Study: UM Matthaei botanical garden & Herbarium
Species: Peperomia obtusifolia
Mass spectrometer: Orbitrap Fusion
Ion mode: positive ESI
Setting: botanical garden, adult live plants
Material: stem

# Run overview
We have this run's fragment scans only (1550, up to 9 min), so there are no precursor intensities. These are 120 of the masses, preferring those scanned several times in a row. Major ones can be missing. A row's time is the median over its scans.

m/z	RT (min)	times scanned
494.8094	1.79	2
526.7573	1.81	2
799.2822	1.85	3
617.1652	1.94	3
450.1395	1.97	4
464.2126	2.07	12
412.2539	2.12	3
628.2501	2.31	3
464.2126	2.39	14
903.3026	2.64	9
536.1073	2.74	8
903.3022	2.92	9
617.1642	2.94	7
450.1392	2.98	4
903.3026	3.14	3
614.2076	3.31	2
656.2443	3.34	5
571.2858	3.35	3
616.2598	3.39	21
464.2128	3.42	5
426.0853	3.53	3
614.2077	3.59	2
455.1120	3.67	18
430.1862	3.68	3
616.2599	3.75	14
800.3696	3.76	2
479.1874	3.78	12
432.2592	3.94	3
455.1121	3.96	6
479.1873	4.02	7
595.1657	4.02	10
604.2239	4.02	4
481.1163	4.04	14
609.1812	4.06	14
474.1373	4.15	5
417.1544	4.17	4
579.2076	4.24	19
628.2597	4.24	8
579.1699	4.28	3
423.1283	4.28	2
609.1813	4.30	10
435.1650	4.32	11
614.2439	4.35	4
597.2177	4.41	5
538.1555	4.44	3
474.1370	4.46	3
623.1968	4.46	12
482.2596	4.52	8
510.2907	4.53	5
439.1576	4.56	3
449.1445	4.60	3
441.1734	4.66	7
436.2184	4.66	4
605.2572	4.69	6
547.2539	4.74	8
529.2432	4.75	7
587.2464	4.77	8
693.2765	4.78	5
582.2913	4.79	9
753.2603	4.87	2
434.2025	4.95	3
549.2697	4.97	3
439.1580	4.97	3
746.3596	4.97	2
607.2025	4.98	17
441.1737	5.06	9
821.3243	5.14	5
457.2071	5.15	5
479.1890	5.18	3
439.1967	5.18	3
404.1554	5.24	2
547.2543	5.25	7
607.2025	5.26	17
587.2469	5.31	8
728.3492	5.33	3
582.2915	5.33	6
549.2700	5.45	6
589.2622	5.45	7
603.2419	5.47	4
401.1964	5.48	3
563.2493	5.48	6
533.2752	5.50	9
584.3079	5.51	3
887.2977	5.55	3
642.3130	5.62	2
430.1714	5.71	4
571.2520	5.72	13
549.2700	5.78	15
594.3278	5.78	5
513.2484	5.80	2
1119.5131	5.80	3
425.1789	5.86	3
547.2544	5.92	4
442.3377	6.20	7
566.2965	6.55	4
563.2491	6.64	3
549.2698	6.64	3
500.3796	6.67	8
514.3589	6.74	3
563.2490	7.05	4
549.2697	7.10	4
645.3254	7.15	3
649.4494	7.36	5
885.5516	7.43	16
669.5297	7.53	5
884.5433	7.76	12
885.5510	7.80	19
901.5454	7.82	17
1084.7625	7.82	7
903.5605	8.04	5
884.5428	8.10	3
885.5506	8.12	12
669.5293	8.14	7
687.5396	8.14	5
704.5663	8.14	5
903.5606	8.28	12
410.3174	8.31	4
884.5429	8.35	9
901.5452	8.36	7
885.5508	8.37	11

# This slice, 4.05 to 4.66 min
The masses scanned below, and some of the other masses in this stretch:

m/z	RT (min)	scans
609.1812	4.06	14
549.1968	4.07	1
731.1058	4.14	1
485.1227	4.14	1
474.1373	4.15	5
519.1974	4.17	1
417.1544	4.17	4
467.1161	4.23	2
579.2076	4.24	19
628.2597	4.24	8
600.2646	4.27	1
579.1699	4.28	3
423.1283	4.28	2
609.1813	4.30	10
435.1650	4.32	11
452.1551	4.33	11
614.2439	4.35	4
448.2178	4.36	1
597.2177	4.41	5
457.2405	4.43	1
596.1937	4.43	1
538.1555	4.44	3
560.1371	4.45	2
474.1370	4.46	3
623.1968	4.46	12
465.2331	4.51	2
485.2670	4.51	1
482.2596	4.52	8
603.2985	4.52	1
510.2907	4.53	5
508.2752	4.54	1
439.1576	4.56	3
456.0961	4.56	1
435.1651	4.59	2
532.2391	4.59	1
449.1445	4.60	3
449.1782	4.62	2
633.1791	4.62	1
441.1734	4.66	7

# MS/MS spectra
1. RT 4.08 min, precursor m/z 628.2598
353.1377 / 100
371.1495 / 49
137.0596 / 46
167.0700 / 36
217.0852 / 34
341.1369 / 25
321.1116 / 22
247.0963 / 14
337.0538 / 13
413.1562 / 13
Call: C29H42NO14+; most likely C29H38O14 as [M+NH4]+. No structure assigned. Estimated probability 0.97. Class: Lignan glycosides.
Assigned peaks: 137.0596 C8H9O2+; 167.0700 C9H11O3+; 217.0852 C13H13O3+; 247.0963 C14H15O4+; 321.1116 C20H17O4+; 341.1369 C20H21O5+; 371.1495 C21H23O6+

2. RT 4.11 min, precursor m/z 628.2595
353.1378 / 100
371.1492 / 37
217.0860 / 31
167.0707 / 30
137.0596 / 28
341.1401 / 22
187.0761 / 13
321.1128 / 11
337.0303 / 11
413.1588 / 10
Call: C29H42NO14+; most likely C29H38O14 as [M+NH4]+. No structure assigned. Estimated probability 0.98. Class: Lignan glycosides.
Assigned peaks: 137.0596 C8H9O2+; 167.0707 C9H11O3+; 187.0761 C12H11O2+; 217.0860 C13H13O3+; 321.1128 C20H17O4+; 341.1401 C20H21O5+; 371.1492 C21H23O6+

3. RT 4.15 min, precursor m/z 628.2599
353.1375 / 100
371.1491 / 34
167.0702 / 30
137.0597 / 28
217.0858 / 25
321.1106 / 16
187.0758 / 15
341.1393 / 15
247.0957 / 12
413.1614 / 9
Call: C29H42NO14+; most likely C29H38O14 as [M+NH4]+. No structure assigned. This scan alone may not settle the call. Estimated probability 0.72.
Assigned peaks: 137.0597 C8H9O2+; 167.0702 C9H11O3+; 187.0758 C12H11O2+; 217.0858 C13H13O3+; 247.0957 C14H15O4+; 341.1393 C20H21O5+; 371.1491 C21H23O6+

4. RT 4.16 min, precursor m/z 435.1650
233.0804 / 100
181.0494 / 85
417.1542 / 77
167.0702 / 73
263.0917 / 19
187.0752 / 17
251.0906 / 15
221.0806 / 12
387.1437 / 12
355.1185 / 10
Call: Tentatively Ciwujiatone, COc1cc(C(=O)C2COC(c3cc(OC)c(O)c(OC)c3)C2CO)cc(OC)c1O or a related isomer (C22H26O9, [M+H]+). Estimated probability 0.52. Class: Furanoid lignans.
Possible structures for C22H26O9 [M+H]+ (probability): Ciwujiatone, COc1cc(C(=O)C2COC(c3cc(OC)c(O)c(OC)c3)C2CO)cc(OC)c1O, p=0.37; COc1cc(C2OCC3C2COC3(O)c2cc(OC)c(O)c(OC)c2)cc(OC)c1O (in silico), p=0.03; other, p=0.60
Assigned peaks: 167.0702 C9H11O3+; 181.0494 C9H9O4+; 187.0752 C12H11O2+; 221.0806 C12H13O4+; 233.0804 C13H13O4+; 251.0906 C13H15O5+; 263.0917 C14H15O5+; 355.1185 C20H19O6+; 387.1437 C21H23O7+; 417.1542 C22H25O8+

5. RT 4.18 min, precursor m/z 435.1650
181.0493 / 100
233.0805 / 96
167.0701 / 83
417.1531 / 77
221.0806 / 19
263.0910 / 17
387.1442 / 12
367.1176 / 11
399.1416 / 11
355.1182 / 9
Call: Tentatively Ciwujiatone, COc1cc(C(=O)C2COC(c3cc(OC)c(O)c(OC)c3)C2CO)cc(OC)c1O or a related isomer (C22H26O9, [M+H]+). Estimated probability 0.52. Class: Furanoid lignans.
Possible structures for C22H26O9 [M+H]+ (probability): Ciwujiatone, COc1cc(C(=O)C2COC(c3cc(OC)c(O)c(OC)c3)C2CO)cc(OC)c1O, p=0.38; COc1cc(C2OCC3C2COC3(O)c2cc(OC)c(O)c(OC)c2)cc(OC)c1O (in silico), p=0.03; other, p=0.59
Assigned peaks: 167.0701 C9H11O3+; 181.0493 C9H9O4+; 221.0806 C12H13O4+; 233.0805 C13H13O4+; 263.0910 C14H15O5+; 355.1182 C20H19O6+; 367.1176 C21H19O6+; 387.1442 C21H23O7+; 417.1531 C22H25O8+

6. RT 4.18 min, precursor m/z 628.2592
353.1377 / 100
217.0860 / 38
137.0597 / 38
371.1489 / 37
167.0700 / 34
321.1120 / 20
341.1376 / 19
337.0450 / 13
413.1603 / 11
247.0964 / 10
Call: C29H42NO14+; most likely C29H38O14 as [M+NH4]+. No structure assigned. Estimated probability 0.98. Class: Lignan glycosides.
Assigned peaks: 137.0597 C8H9O2+; 167.0700 C9H11O3+; 217.0860 C13H13O3+; 247.0964 C14H15O4+; 321.1120 C20H17O4+; 337.0450 C14H11NO9+•; 341.1376 C20H21O5+; 371.1489 C21H23O6+

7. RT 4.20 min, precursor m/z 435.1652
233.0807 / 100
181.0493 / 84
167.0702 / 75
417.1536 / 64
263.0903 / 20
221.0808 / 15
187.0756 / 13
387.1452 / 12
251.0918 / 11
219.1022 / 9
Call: Tentatively Ciwujiatone, COc1cc(C(=O)C2COC(c3cc(OC)c(O)c(OC)c3)C2CO)cc(OC)c1O or a related isomer (C22H26O9, [M+H]+). Estimated probability 0.52. Class: Furanoid lignans.
Possible structures for C22H26O9 [M+H]+ (probability): Ciwujiatone, COc1cc(C(=O)C2COC(c3cc(OC)c(O)c(OC)c3)C2CO)cc(OC)c1O, p=0.37; COc1cc(C2OCC3C2COC3(O)c2cc(OC)c(O)c(OC)c2)cc(OC)c1O (in silico), p=0.03; other, p=0.60
Assigned peaks: 167.0702 C9H11O3+; 181.0493 C9H9O4+; 187.0756 C12H11O2+; 219.1022 C13H15O3+; 221.0808 C12H13O4+; 233.0807 C13H13O4+; 251.0918 C13H15O5+; 263.0903 C14H15O5+; 387.1452 C21H23O7+; 417.1536 C22H25O8+

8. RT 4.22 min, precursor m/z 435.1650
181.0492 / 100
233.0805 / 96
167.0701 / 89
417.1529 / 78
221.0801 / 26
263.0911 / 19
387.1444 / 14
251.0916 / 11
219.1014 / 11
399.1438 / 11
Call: Tentatively Ciwujiatone, COc1cc(C(=O)C2COC(c3cc(OC)c(O)c(OC)c3)C2CO)cc(OC)c1O or a related isomer (C22H26O9, [M+H]+). Estimated probability 0.52. Class: Furanoid lignans.
Possible structures for C22H26O9 [M+H]+ (probability): Ciwujiatone, COc1cc(C(=O)C2COC(c3cc(OC)c(O)c(OC)c3)C2CO)cc(OC)c1O, p=0.37; COc1cc(C2OCC3C2COC3(O)c2cc(OC)c(O)c(OC)c2)cc(OC)c1O (in silico), p=0.03; other, p=0.60
Assigned peaks: 167.0701 C9H11O3+; 181.0492 C9H9O4+; 219.1014 C13H15O3+; 221.0801 C12H13O4+; 233.0805 C13H13O4+; 251.0916 C13H15O5+; 263.0911 C14H15O5+; 387.1444 C21H23O7+; 399.1438 C22H23O7+; 417.1529 C22H25O8+

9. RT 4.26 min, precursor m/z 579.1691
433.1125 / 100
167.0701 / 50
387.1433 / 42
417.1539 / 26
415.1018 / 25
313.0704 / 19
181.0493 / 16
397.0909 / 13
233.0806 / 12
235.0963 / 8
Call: Tentatively Vitexin-2''-O-rhamnoside, CC1OC(OC2C(c3c(O)cc(O)c4c(=O)cc(-c5ccc(O)cc5)oc34)OC(CO)C(O)C2O)C(O)C(O)C1O or a related isomer (C27H30O14, [M+H]+). Estimated probability 0.52. Class: Flavonoids.
Possible structures for C27H30O14 [M+H]+ (probability): Vitexin-2''-O-rhamnoside, CC1OC(OC2C(c3c(O)cc(O)c4c(=O)cc(-c5ccc(O)cc5)oc34)OC(CO)C(O)C2O)C(O)C(O)C1O, p=0.17; other, p=0.83
Assigned peaks: 167.0701 C9H11O3+; 181.0493 C9H9O4+; 233.0806 C13H13O4+; 235.0963 C13H15O4+; 313.0704 C17H13O6+; 387.1433 C21H23O7+; 397.0909 C21H17O8+; 415.1018 C21H19O9+; 417.1539 C22H25O8+; 433.1125 C21H21O10+

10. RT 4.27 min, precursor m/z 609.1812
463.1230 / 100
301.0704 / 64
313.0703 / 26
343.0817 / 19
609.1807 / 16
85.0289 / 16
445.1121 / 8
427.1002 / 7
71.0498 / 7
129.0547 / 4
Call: C28H33O15+; most likely C28H32O15 as [M+H]+. No structure assigned. Estimated probability 0.95.
Assigned peaks: 71.0498 C4H7O+; 85.0289 C4H5O2+; 129.0547 C6H9O3+; 301.0704 C16H13O6+; 313.0703 C17H13O6+; 343.0817 C18H15O7+; 445.1121 C22H21O10+; 463.1230 C22H23O11+; 609.1807 C28H33O15+ precursor

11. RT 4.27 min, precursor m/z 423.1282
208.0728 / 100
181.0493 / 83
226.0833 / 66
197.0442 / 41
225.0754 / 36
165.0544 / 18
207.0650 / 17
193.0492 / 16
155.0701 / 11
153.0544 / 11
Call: The ion is C20H23O10+. Estimated probability 0.99.
Assigned peaks: 153.0544 C8H9O3+; 155.0701 C8H11O3+; 165.0544 C9H9O3+; 181.0493 C9H9O4+; 193.0492 C10H9O4+; 197.0442 C9H9O5+; 207.0650 C11H11O4+; 208.0728 C11H12O4+•; 225.0754 C11H13O5+; 226.0833 C11H14O5+•

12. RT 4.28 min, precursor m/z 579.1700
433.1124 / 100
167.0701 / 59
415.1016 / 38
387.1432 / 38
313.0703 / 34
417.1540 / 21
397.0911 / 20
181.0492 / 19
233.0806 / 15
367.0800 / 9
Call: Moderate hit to Vitexin-2''-O-rhamnoside, CC1OC(OC2C(c3c(O)cc(O)c4c(=O)cc(-c5ccc(O)cc5)oc34)OC(CO)C(O)C2O)C(O)C(O)C1O; C27H30O14 as [M+H]+. The formula is firmer than the structure. (Phenylpropanoids and polyketides / Flavonoids).
Assigned peaks: 167.0701 C9H11O3+; 181.0492 C9H9O4+; 233.0806 C13H13O4+; 313.0703 C17H13O6+; 367.0800 C20H15O7+; 387.1432 C21H23O7+; 397.0911 C21H17O8+; 415.1016 C21H19O9+; 417.1540 C22H25O8+; 433.1124 C21H21O10+

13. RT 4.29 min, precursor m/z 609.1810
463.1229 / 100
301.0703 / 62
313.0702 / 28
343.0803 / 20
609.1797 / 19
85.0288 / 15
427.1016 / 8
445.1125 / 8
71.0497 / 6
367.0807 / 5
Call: C28H33O15+; most likely C28H32O15 as [M+H]+. No structure assigned. Estimated probability 0.95.
Assigned peaks: 71.0497 C4H7O+; 85.0288 C4H5O2+; 301.0703 C16H13O6+; 313.0702 C17H13O6+; 343.0803 C18H15O7+; 367.0807 C20H15O7+; 427.1016 C22H19O9+; 445.1125 C22H21O10+; 463.1229 C22H23O11+; 609.1797 C28H33O15+ precursor

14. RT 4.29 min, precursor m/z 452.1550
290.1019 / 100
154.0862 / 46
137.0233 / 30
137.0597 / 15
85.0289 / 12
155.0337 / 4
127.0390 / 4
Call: The ion is C21H26NO10+. Estimated probability 1.00. Class: Organooxygen compounds.
Assigned peaks: 85.0289 C4H5O2+; 137.0233 C7H5O3+; 137.0597 C8H9O2+; 154.0862 C8H12NO2+; 155.0337 C7H7O4+; 290.1019 C15H16NO5+

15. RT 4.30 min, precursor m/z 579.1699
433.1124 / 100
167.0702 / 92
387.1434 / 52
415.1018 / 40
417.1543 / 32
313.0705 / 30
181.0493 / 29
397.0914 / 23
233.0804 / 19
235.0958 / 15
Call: Level 3: C27H30O14 | [M+H]+ | Vitexin-2''-O-rhamnoside or isomer | CC1OC(OC2C(c3c(O)cc(O)c4c(=O)cc(-c5ccc(O)cc5)oc34)OC(CO)C(O)C2O)C(O)C(O)C1O. Belongs to Phenylpropanoids and polyketides > Flavonoids.
Assigned peaks: 167.0702 C9H11O3+; 181.0493 C9H9O4+; 233.0804 C13H13O4+; 313.0705 C17H13O6+; 387.1434 C21H23O7+; 397.0914 C21H17O8+; 415.1018 C21H19O9+; 417.1543 C22H25O8+; 433.1124 C21H21O10+

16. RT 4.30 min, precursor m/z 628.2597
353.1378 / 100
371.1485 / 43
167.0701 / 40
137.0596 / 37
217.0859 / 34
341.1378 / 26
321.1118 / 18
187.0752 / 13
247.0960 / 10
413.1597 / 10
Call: C29H42NO14+; most likely C29H38O14 as [M+NH4]+. No structure assigned. Estimated probability 0.99. Class: Lignan glycosides.
Assigned peaks: 137.0596 C8H9O2+; 167.0701 C9H11O3+; 187.0752 C12H11O2+; 217.0859 C13H13O3+; 247.0960 C14H15O4+; 321.1118 C20H17O4+; 341.1378 C20H21O5+; 371.1485 C21H23O6+

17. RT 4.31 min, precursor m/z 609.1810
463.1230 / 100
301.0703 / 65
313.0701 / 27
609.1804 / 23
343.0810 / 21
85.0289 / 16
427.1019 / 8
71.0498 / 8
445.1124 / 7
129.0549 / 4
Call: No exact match. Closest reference: Icariin, COc1ccc(-c2oc3c(CC=C(C)C)c(OC4OC(CO)C(O)C(O)C4O)cc(O)c3c(=O)c2OC2OC(C)C(O)C(O)C2O)cc1 ([M+H]+ 677.2440), shifted by -68.0626 (-C5H8). 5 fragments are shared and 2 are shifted. Likely C28H32O15, observed as [M+H]+. Treat the relationship as a lead only.
Assigned peaks: 71.0498 C4H7O+; 85.0289 C4H5O2+; 129.0549 C6H9O3+; 301.0703 C16H13O6+; 313.0701 C17H13O6+; 463.1230 C22H23O11+; 609.1804 C28H33O15+ precursor

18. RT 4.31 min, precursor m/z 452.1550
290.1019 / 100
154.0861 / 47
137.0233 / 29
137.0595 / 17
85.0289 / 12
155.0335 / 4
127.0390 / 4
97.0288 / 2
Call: The ion is C21H26NO10+. Estimated probability 1.00. Class: Organooxygen compounds.
Assigned peaks: 85.0289 C4H5O2+; 137.0233 C7H5O3+; 137.0595 C8H9O2+; 154.0861 C8H12NO2+; 290.1019 C15H16NO5+

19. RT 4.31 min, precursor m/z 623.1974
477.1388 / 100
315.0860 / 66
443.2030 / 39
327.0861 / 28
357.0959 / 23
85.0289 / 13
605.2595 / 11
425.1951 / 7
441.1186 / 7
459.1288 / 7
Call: C29H35O15+; most likely C29H34O15 as [M+H]+. No structure assigned. Estimated probability 0.94. Class: Flavonoids.
Assigned peaks: 85.0289 C4H5O2+; 315.0860 C17H15O6+; 327.0861 C18H15O6+; 357.0959 C19H17O7+; 425.1951 C25H29O6+; 441.1186 C23H21O9+; 459.1288 C23H23O10+; 477.1388 C23H25O11+

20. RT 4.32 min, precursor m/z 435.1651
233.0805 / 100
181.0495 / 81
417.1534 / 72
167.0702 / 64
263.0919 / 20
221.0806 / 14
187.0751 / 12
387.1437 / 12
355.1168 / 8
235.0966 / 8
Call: Tentatively Ciwujiatone, COc1cc(C(=O)C2COC(c3cc(OC)c(O)c(OC)c3)C2CO)cc(OC)c1O or a related isomer (C22H26O9, [M+H]+). Estimated probability 0.52. Class: Furanoid lignans.
Possible structures for C22H26O9 [M+H]+ (probability): Ciwujiatone, COc1cc(C(=O)C2COC(c3cc(OC)c(O)c(OC)c3)C2CO)cc(OC)c1O, p=0.37; COc1cc(C2OCC3C2COC3(O)c2cc(OC)c(O)c(OC)c2)cc(OC)c1O (in silico), p=0.03; other, p=0.60
Assigned peaks: 167.0702 C9H11O3+; 181.0495 C9H9O4+; 187.0751 C12H11O2+; 221.0806 C12H13O4+; 233.0805 C13H13O4+; 235.0966 C13H15O4+; 263.0919 C14H15O5+; 355.1168 C20H19O6+; 387.1437 C21H23O7+; 417.1534 C22H25O8+

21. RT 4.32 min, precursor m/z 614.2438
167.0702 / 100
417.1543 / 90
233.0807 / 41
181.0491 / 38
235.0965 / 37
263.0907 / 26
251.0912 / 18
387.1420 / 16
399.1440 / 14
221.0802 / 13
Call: Tentatively COc1cc(C(=O)C2COC(c3cc(OC)c(OC4OC(CO)C(O)C(O)C4O)c(OC)c3)C2CO)cc(OC)c1O or a related isomer (C28H36O14, [M+NH4]+). Estimated probability 0.51. Class: Lignan glycosides.
Assigned peaks: 167.0702 C9H11O3+; 181.0491 C9H9O4+; 221.0802 C12H13O4+; 233.0807 C13H13O4+; 235.0965 C13H15O4+; 251.0912 C13H15O5+; 263.0907 C14H15O5+; 417.1543 C22H25O8+

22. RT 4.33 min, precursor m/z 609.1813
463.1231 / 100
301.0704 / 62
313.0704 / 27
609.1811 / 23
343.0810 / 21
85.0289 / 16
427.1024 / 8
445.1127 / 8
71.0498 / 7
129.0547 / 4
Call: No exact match. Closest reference: Icariin, COc1ccc(-c2oc3c(CC=C(C)C)c(OC4OC(CO)C(O)C(O)C4O)cc(O)c3c(=O)c2OC2OC(C)C(O)C(O)C2O)cc1 ([M+H]+ 677.2440), shifted by -68.0626 (-C5H8). (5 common, 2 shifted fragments) So [M+H]+ of C28H32O15. The formula is firmer than the structure.
Assigned peaks: 71.0498 C4H7O+; 85.0289 C4H5O2+; 129.0547 C6H9O3+; 301.0704 C16H13O6+; 313.0704 C17H13O6+; 463.1231 C22H23O11+; 609.1811 C28H33O15+ precursor

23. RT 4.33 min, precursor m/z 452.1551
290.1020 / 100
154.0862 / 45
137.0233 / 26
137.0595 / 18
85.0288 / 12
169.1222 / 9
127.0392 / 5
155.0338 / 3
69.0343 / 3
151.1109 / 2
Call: The ion is C21H26NO10+. Estimated probability 1.00. Class: Organooxygen compounds.
Assigned peaks: 85.0288 C4H5O2+; 127.0392 C6H7O3+; 137.0233 C7H5O3+; 137.0595 C8H9O2+; 154.0862 C8H12NO2+; 169.1222 C10H17O2+; 290.1020 C15H16NO5+

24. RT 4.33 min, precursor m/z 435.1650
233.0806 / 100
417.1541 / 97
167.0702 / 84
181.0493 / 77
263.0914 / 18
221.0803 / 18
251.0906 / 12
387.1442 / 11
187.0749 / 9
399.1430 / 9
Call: Tentatively Ciwujiatone, COc1cc(C(=O)C2COC(c3cc(OC)c(O)c(OC)c3)C2CO)cc(OC)c1O or a related isomer (C22H26O9, [M+H]+). Estimated probability 0.52. Class: Furanoid lignans.
Possible structures for C22H26O9 [M+H]+ (probability): Ciwujiatone, COc1cc(C(=O)C2COC(c3cc(OC)c(O)c(OC)c3)C2CO)cc(OC)c1O, p=0.38; COc1cc(C2OCC3C2COC3(O)c2cc(OC)c(O)c(OC)c2)cc(OC)c1O (in silico), p=0.03; other, p=0.59
Assigned peaks: 167.0702 C9H11O3+; 181.0493 C9H9O4+; 187.0749 C12H11O2+; 221.0803 C12H13O4+; 233.0806 C13H13O4+; 251.0906 C13H15O5+; 263.0914 C14H15O5+; 387.1442 C21H23O7+; 399.1430 C22H23O7+; 417.1541 C22H25O8+

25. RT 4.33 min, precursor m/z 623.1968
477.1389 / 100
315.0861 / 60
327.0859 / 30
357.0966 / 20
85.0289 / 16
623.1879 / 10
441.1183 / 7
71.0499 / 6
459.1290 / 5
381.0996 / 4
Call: C29H35O15+; most likely C29H34O15 as [M+H]+. No structure assigned. Estimated probability 0.96. Class: Flavonoids.
Assigned peaks: 71.0499 C4H7O+; 85.0289 C4H5O2+; 315.0861 C17H15O6+; 327.0859 C18H15O6+; 357.0966 C19H17O7+; 441.1183 C23H21O9+; 459.1290 C23H23O10+; 477.1389 C23H25O11+

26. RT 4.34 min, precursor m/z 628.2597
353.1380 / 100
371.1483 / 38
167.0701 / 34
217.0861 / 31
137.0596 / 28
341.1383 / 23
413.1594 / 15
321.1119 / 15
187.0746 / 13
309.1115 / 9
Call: C29H42NO14+; most likely C29H38O14 as [M+NH4]+. No structure assigned. Estimated probability 0.99. Class: Lignan glycosides.
Assigned peaks: 137.0596 C8H9O2+; 167.0701 C9H11O3+; 187.0746 C12H11O2+; 217.0861 C13H13O3+; 309.1115 C19H17O4+; 321.1119 C20H17O4+; 341.1383 C20H21O5+; 371.1483 C21H23O6+

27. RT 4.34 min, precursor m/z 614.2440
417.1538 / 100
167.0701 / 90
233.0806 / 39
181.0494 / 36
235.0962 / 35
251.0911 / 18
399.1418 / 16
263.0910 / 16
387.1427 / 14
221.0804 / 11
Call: Tentatively COc1cc(C(=O)C2COC(c3cc(OC)c(OC4OC(CO)C(O)C(O)C4O)c(OC)c3)C2CO)cc(OC)c1O or a related isomer (C28H36O14, [M+NH4]+). Estimated probability 0.52. Class: Lignan glycosides.
Assigned peaks: 167.0701 C9H11O3+; 181.0494 C9H9O4+; 221.0804 C12H13O4+; 233.0806 C13H13O4+; 235.0962 C13H15O4+; 251.0911 C13H15O5+; 263.0910 C14H15O5+; 387.1427 C21H23O7+; 417.1538 C22H25O8+

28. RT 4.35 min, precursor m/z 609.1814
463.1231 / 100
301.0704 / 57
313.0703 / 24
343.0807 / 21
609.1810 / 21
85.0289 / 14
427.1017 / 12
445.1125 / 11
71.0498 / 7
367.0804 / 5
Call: C28H33O15+; most likely C28H32O15 as [M+H]+. No structure assigned. Estimated probability 0.95.
Assigned peaks: 71.0498 C4H7O+; 85.0289 C4H5O2+; 301.0704 C16H13O6+; 313.0703 C17H13O6+; 343.0807 C18H15O7+; 367.0804 C20H15O7+; 427.1017 C22H19O9+; 445.1125 C22H21O10+; 463.1231 C22H23O11+; 609.1810 C28H33O15+ precursor

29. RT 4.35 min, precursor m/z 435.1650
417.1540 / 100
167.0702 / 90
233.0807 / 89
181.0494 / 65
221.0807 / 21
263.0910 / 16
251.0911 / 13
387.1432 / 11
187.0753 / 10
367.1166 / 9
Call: Tentatively Ciwujiatone, COc1cc(C(=O)C2COC(c3cc(OC)c(O)c(OC)c3)C2CO)cc(OC)c1O or a related isomer (C22H26O9, [M+H]+). Estimated probability 0.52. Class: Furanoid lignans.
Possible structures for C22H26O9 [M+H]+ (probability): Ciwujiatone, COc1cc(C(=O)C2COC(c3cc(OC)c(O)c(OC)c3)C2CO)cc(OC)c1O, p=0.38; COc1cc(C2OCC3C2COC3(O)c2cc(OC)c(O)c(OC)c2)cc(OC)c1O (in silico), p=0.03; other, p=0.59
Assigned peaks: 167.0702 C9H11O3+; 181.0494 C9H9O4+; 187.0753 C12H11O2+; 221.0807 C12H13O4+; 233.0807 C13H13O4+; 251.0911 C13H15O5+; 263.0910 C14H15O5+; 367.1166 C21H19O6+; 387.1432 C21H23O7+; 417.1540 C22H25O8+

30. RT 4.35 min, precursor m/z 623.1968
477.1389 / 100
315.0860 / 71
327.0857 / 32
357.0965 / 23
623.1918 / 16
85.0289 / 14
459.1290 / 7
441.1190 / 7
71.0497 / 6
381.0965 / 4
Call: C29H35O15+; most likely C29H34O15 as [M+H]+. No structure assigned. Estimated probability 0.96. Class: Flavonoids.
Assigned peaks: 71.0497 C4H7O+; 85.0289 C4H5O2+; 315.0860 C17H15O6+; 327.0857 C18H15O6+; 357.0965 C19H17O7+; 381.0965 C21H17O7+; 441.1190 C23H21O9+; 459.1290 C23H23O10+; 477.1389 C23H25O11+; 623.1918 C29H35O15+ precursor

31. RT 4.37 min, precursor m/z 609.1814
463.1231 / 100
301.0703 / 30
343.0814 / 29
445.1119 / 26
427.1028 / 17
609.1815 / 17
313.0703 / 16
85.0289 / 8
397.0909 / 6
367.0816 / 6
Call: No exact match. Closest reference: isovitexin 2''-O-rhamnoside, CC1OC(OC2C(c3c(O)cc4oc(-c5ccc(O)cc5)cc(=O)c4c3O)OC(CO)C(O)C2O)C(O)C(O)C1O ([M+H]+ 579.1708), shifted by +30.0106 (+CH2O). (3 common, 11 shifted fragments) That gives C28H32O15 ([M+H]+). The scaffold is a hypothesis.
Assigned peaks: 85.0289 C4H5O2+; 301.0703 C16H13O6+; 313.0703 C17H13O6+; 343.0814 C18H15O7+; 367.0816 C20H15O7+; 397.0909 C21H17O8+; 427.1028 C22H19O9+; 445.1119 C22H21O10+; 463.1231 C22H23O11+; 609.1815 C28H33O15+ precursor

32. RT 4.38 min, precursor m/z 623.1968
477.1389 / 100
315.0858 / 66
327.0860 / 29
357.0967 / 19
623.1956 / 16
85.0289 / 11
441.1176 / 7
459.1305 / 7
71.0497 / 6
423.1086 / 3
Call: C29H35O15+; most likely C29H34O15 as [M+H]+. No structure assigned. Estimated probability 0.96. Class: Flavonoids.
Assigned peaks: 71.0497 C4H7O+; 85.0289 C4H5O2+; 315.0858 C17H15O6+; 327.0860 C18H15O6+; 357.0967 C19H17O7+; 441.1176 C23H21O9+; 459.1305 C23H23O10+; 477.1389 C23H25O11+; 623.1956 C29H35O15+ precursor

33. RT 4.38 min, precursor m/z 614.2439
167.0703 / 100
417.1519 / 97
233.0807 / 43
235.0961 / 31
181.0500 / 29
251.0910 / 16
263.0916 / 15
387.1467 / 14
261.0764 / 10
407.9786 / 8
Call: C28H40NO14+; most likely C28H36O14 as [M+NH4]+. No structure assigned. Estimated probability 0.98. Class: Lignan glycosides.
Possible structures for C28H36O14 [M+NH4]+ (probability): COc1cc(C2OCC(C(=O)c3c(OC)cc(OC4OC(CO)C(O)C(O)C4O)cc3OC)C2CO)cc(OC)c1O, p=0.06; COc1cc(C2OC(C(=O)c3cc(OC)c(OC4OC(CO)C(O)C(O)C4O)c(OC)c3)CC2CO)cc(OC)c1O, p=0.06; COc1cc(C2OCC3(OC4OC(CO)C(O)C(O)C4O)C(c4cc(OC)c(O)c(OC)c4)OCC23)cc(OC)c1O, p=0.05; other, p=0.83
Assigned peaks: 167.0703 C9H11O3+; 181.0500 C9H9O4+; 233.0807 C13H13O4+; 235.0961 C13H15O4+; 251.0910 C13H15O5+; 261.0764 C14H13O5+; 263.0916 C14H15O5+

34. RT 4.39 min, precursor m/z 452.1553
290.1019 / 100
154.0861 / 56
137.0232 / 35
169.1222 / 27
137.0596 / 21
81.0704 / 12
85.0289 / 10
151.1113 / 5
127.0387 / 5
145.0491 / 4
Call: The ion is C21H26NO10+. Estimated probability 1.00. Class: Organooxygen compounds.
Assigned peaks: 81.0704 C6H9+; 85.0289 C4H5O2+; 127.0387 C6H7O3+; 137.0232 C7H5O3+; 137.0596 C8H9O2+; 151.1113 C10H15O+; 154.0861 C8H12NO2+; 169.1222 C10H17O2+; 290.1019 C15H16NO5+

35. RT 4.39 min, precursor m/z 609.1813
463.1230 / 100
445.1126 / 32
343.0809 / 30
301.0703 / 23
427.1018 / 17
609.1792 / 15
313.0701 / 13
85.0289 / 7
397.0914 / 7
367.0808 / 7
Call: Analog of isovitexin 2''-O-rhamnoside (CC1OC(OC2C(c3c(O)cc4oc(-c5ccc(O)cc5)cc(=O)c4c3O)OC(CO)C(O)C2O)C(O)C(O)C1O); mass difference +30.0106, +CH2O. (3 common, 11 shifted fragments) Ion C28H33O15+, neutral C28H32O15. The link is tentative.
Assigned peaks: 85.0289 C4H5O2+; 301.0703 C16H13O6+; 313.0701 C17H13O6+; 343.0809 C18H15O7+; 367.0808 C20H15O7+; 397.0914 C21H17O8+; 427.1018 C22H19O9+; 445.1126 C22H21O10+; 463.1230 C22H23O11+; 609.1792 C28H33O15+ precursor

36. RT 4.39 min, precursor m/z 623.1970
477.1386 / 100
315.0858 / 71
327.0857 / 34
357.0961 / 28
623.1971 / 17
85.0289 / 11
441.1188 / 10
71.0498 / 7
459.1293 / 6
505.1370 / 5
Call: C29H35O15+; most likely C29H34O15 as [M+H]+. No structure assigned. Estimated probability 0.96. Class: Flavonoids.
Assigned peaks: 71.0498 C4H7O+; 85.0289 C4H5O2+; 315.0858 C17H15O6+; 327.0857 C18H15O6+; 357.0961 C19H17O7+; 441.1188 C23H21O9+; 459.1293 C23H23O10+; 477.1386 C23H25O11+; 505.1370 C24H25O12+; 623.1971 C29H35O15+ precursor

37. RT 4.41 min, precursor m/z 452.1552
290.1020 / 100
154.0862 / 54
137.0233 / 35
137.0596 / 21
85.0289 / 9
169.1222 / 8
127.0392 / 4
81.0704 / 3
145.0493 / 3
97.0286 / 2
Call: The ion is C21H26NO10+. Estimated probability 1.00. Class: Organooxygen compounds.
Assigned peaks: 85.0289 C4H5O2+; 127.0392 C6H7O3+; 137.0233 C7H5O3+; 137.0596 C8H9O2+; 154.0862 C8H12NO2+; 169.1222 C10H17O2+; 290.1020 C15H16NO5+

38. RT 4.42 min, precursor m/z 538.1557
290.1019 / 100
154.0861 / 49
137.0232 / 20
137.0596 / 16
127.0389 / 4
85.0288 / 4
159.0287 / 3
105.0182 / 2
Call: The ion is C24H28NO13+. Estimated probability 1.00. Class: Organooxygen compounds.
Assigned peaks: 127.0389 C6H7O3+; 137.0232 C7H5O3+; 137.0596 C8H9O2+; 154.0861 C8H12NO2+; 290.1019 C15H16NO5+

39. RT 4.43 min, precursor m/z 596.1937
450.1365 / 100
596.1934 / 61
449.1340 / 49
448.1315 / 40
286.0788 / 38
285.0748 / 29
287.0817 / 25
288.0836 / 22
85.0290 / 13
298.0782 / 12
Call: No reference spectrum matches. No confident formula. Neutral losses: C6H10O4 to 450.1365. Low-mass fragments fit 85.0290 C4H5O2+.

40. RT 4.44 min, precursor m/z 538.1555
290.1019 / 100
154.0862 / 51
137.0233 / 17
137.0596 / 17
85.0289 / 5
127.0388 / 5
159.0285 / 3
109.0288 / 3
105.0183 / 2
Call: The ion is C24H28NO13+. Estimated probability 1.00. Class: Organooxygen compounds.
Assigned peaks: 85.0289 C4H5O2+; 127.0388 C6H7O3+; 137.0233 C7H5O3+; 137.0596 C8H9O2+; 154.0862 C8H12NO2+; 290.1019 C15H16NO5+

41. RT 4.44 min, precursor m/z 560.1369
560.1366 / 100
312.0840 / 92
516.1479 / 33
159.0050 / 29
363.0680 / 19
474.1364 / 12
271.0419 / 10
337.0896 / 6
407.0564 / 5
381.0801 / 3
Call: C24H27NNaO13+; most likely C24H27NO13 as [M+Na]+. No structure assigned. Estimated probability 0.98.
Assigned peaks: 159.0050 C7H4NaO3+; 312.0840 C15H15NNaO5+; 337.0896 C14H18NaO8+; 363.0680 C15H16NaO9+; 474.1364 C21H25NNaO10+; 516.1479 C23H27NNaO11+; 560.1366 C24H27NNaO13+ precursor

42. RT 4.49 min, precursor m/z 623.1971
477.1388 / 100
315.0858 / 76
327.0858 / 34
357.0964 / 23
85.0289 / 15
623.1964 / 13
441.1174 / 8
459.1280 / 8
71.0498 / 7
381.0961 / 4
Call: C29H35O15+; most likely C29H34O15 as [M+H]+. No structure assigned. Estimated probability 0.96. Class: Flavonoids.
Assigned peaks: 71.0498 C4H7O+; 85.0289 C4H5O2+; 315.0858 C17H15O6+; 327.0858 C18H15O6+; 357.0964 C19H17O7+; 381.0961 C21H17O7+; 441.1174 C23H21O9+; 459.1280 C23H23O10+; 477.1388 C23H25O11+; 623.1964 C29H35O15+ precursor

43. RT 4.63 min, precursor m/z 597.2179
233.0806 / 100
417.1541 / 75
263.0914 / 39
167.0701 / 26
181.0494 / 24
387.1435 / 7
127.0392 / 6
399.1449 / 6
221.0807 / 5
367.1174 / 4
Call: This mass peaks at the same time as that of scan 21, and the two masses fit one molecule, C28H36O14, as [M+NH4]+ there and [M+H]+ here. Tentatively COc1cc(C(=O)C2COC(c3cc(OC)c(OC4OC(CO)C(O)C(O)C4O)c(OC)c3)C2CO)cc(OC)c1O or a related isomer (C28H36O14, [M+H]+). Estimated probability 0.52. Class: Lignan glycosides.
Assigned peaks: 127.0392 C6H7O3+; 167.0701 C9H11O3+; 181.0494 C9H9O4+; 221.0807 C12H13O4+; 233.0806 C13H13O4+; 263.0914 C14H15O5+; 387.1435 C21H23O7+; 399.1449 C22H23O7+; 417.1541 C22H25O8+

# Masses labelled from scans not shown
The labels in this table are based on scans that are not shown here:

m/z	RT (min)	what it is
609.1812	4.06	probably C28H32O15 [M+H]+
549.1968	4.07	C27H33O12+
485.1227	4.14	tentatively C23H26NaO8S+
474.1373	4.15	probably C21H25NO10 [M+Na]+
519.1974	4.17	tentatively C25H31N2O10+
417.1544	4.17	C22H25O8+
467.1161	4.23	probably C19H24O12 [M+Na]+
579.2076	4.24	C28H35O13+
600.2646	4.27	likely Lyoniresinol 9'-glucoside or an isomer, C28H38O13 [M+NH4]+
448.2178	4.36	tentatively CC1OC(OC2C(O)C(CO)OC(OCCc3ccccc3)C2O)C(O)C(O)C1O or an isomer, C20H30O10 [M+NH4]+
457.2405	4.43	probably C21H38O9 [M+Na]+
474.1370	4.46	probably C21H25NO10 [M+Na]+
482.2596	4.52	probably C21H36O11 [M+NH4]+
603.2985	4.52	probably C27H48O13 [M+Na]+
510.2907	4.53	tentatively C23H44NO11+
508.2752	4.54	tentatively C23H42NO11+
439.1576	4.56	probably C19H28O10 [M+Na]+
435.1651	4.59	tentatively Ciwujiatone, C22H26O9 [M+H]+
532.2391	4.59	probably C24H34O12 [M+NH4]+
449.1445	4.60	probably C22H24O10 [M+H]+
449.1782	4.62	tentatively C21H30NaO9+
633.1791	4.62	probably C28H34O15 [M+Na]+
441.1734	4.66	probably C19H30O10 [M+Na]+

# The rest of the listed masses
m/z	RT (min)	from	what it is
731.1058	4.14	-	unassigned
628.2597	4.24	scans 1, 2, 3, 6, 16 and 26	probably C29H38O14 [M+NH4]+
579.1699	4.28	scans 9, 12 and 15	tentatively Vitexin-2''-O-rhamnoside or an isomer, C27H30O14 [M+H]+
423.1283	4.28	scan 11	C20H23O10+
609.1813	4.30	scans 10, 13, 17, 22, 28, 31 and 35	probably C28H32O15 [M+H]+
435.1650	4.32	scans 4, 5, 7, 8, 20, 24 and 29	tentatively Ciwujiatone or an isomer, C22H26O9 [M+H]+
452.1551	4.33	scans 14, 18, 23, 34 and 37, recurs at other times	C21H26NO10+ (perhaps background, or a peak's tail)
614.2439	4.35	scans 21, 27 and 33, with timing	probably [M+NH4]+ of the molecule that gives 597.2177 (C28H36O14)
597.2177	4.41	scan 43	tentatively COc1cc(C(=O)C2COC(c3cc(OC)c(OC4OC(CO)C(O)C(O)C4O)c(OC)c3)C2CO)cc(OC)c1O or an isomer, C28H36O14 [M+H]+
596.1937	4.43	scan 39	unassigned
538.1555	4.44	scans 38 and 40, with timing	probably [M+H]+ of the molecule that gives 560.1371 (C24H27NO13)
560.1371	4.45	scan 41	probably C24H27NO13 [M+Na]+
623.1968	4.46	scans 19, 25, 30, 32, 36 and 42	probably C29H34O15 [M+H]+
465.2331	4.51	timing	probably [M+H]+ of the molecule that gives 482.2596 (C21H36O11)
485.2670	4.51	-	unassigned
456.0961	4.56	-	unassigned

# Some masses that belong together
- At 4.41 min, 2 masses probably come from one molecule, tentatively COc1cc(C(=O)C2COC(c3cc(OC)c(OC4OC(CO)C(O)C(O)C4O)c(OC)c3)C2CO)cc(OC)c1O or an isomer (C28H36O14): 597.2177 [M+H]+ and 614.2439 [M+NH4]+.
- At 4.45 min, 2 masses probably come from one molecule, C24H27NO13: 560.1371 [M+Na]+ and 538.1555 [M+H]+.
- At 4.52 min, 2 masses probably come from one molecule, C21H36O11: 482.2596 [M+NH4]+ and 465.2331 [M+H]+.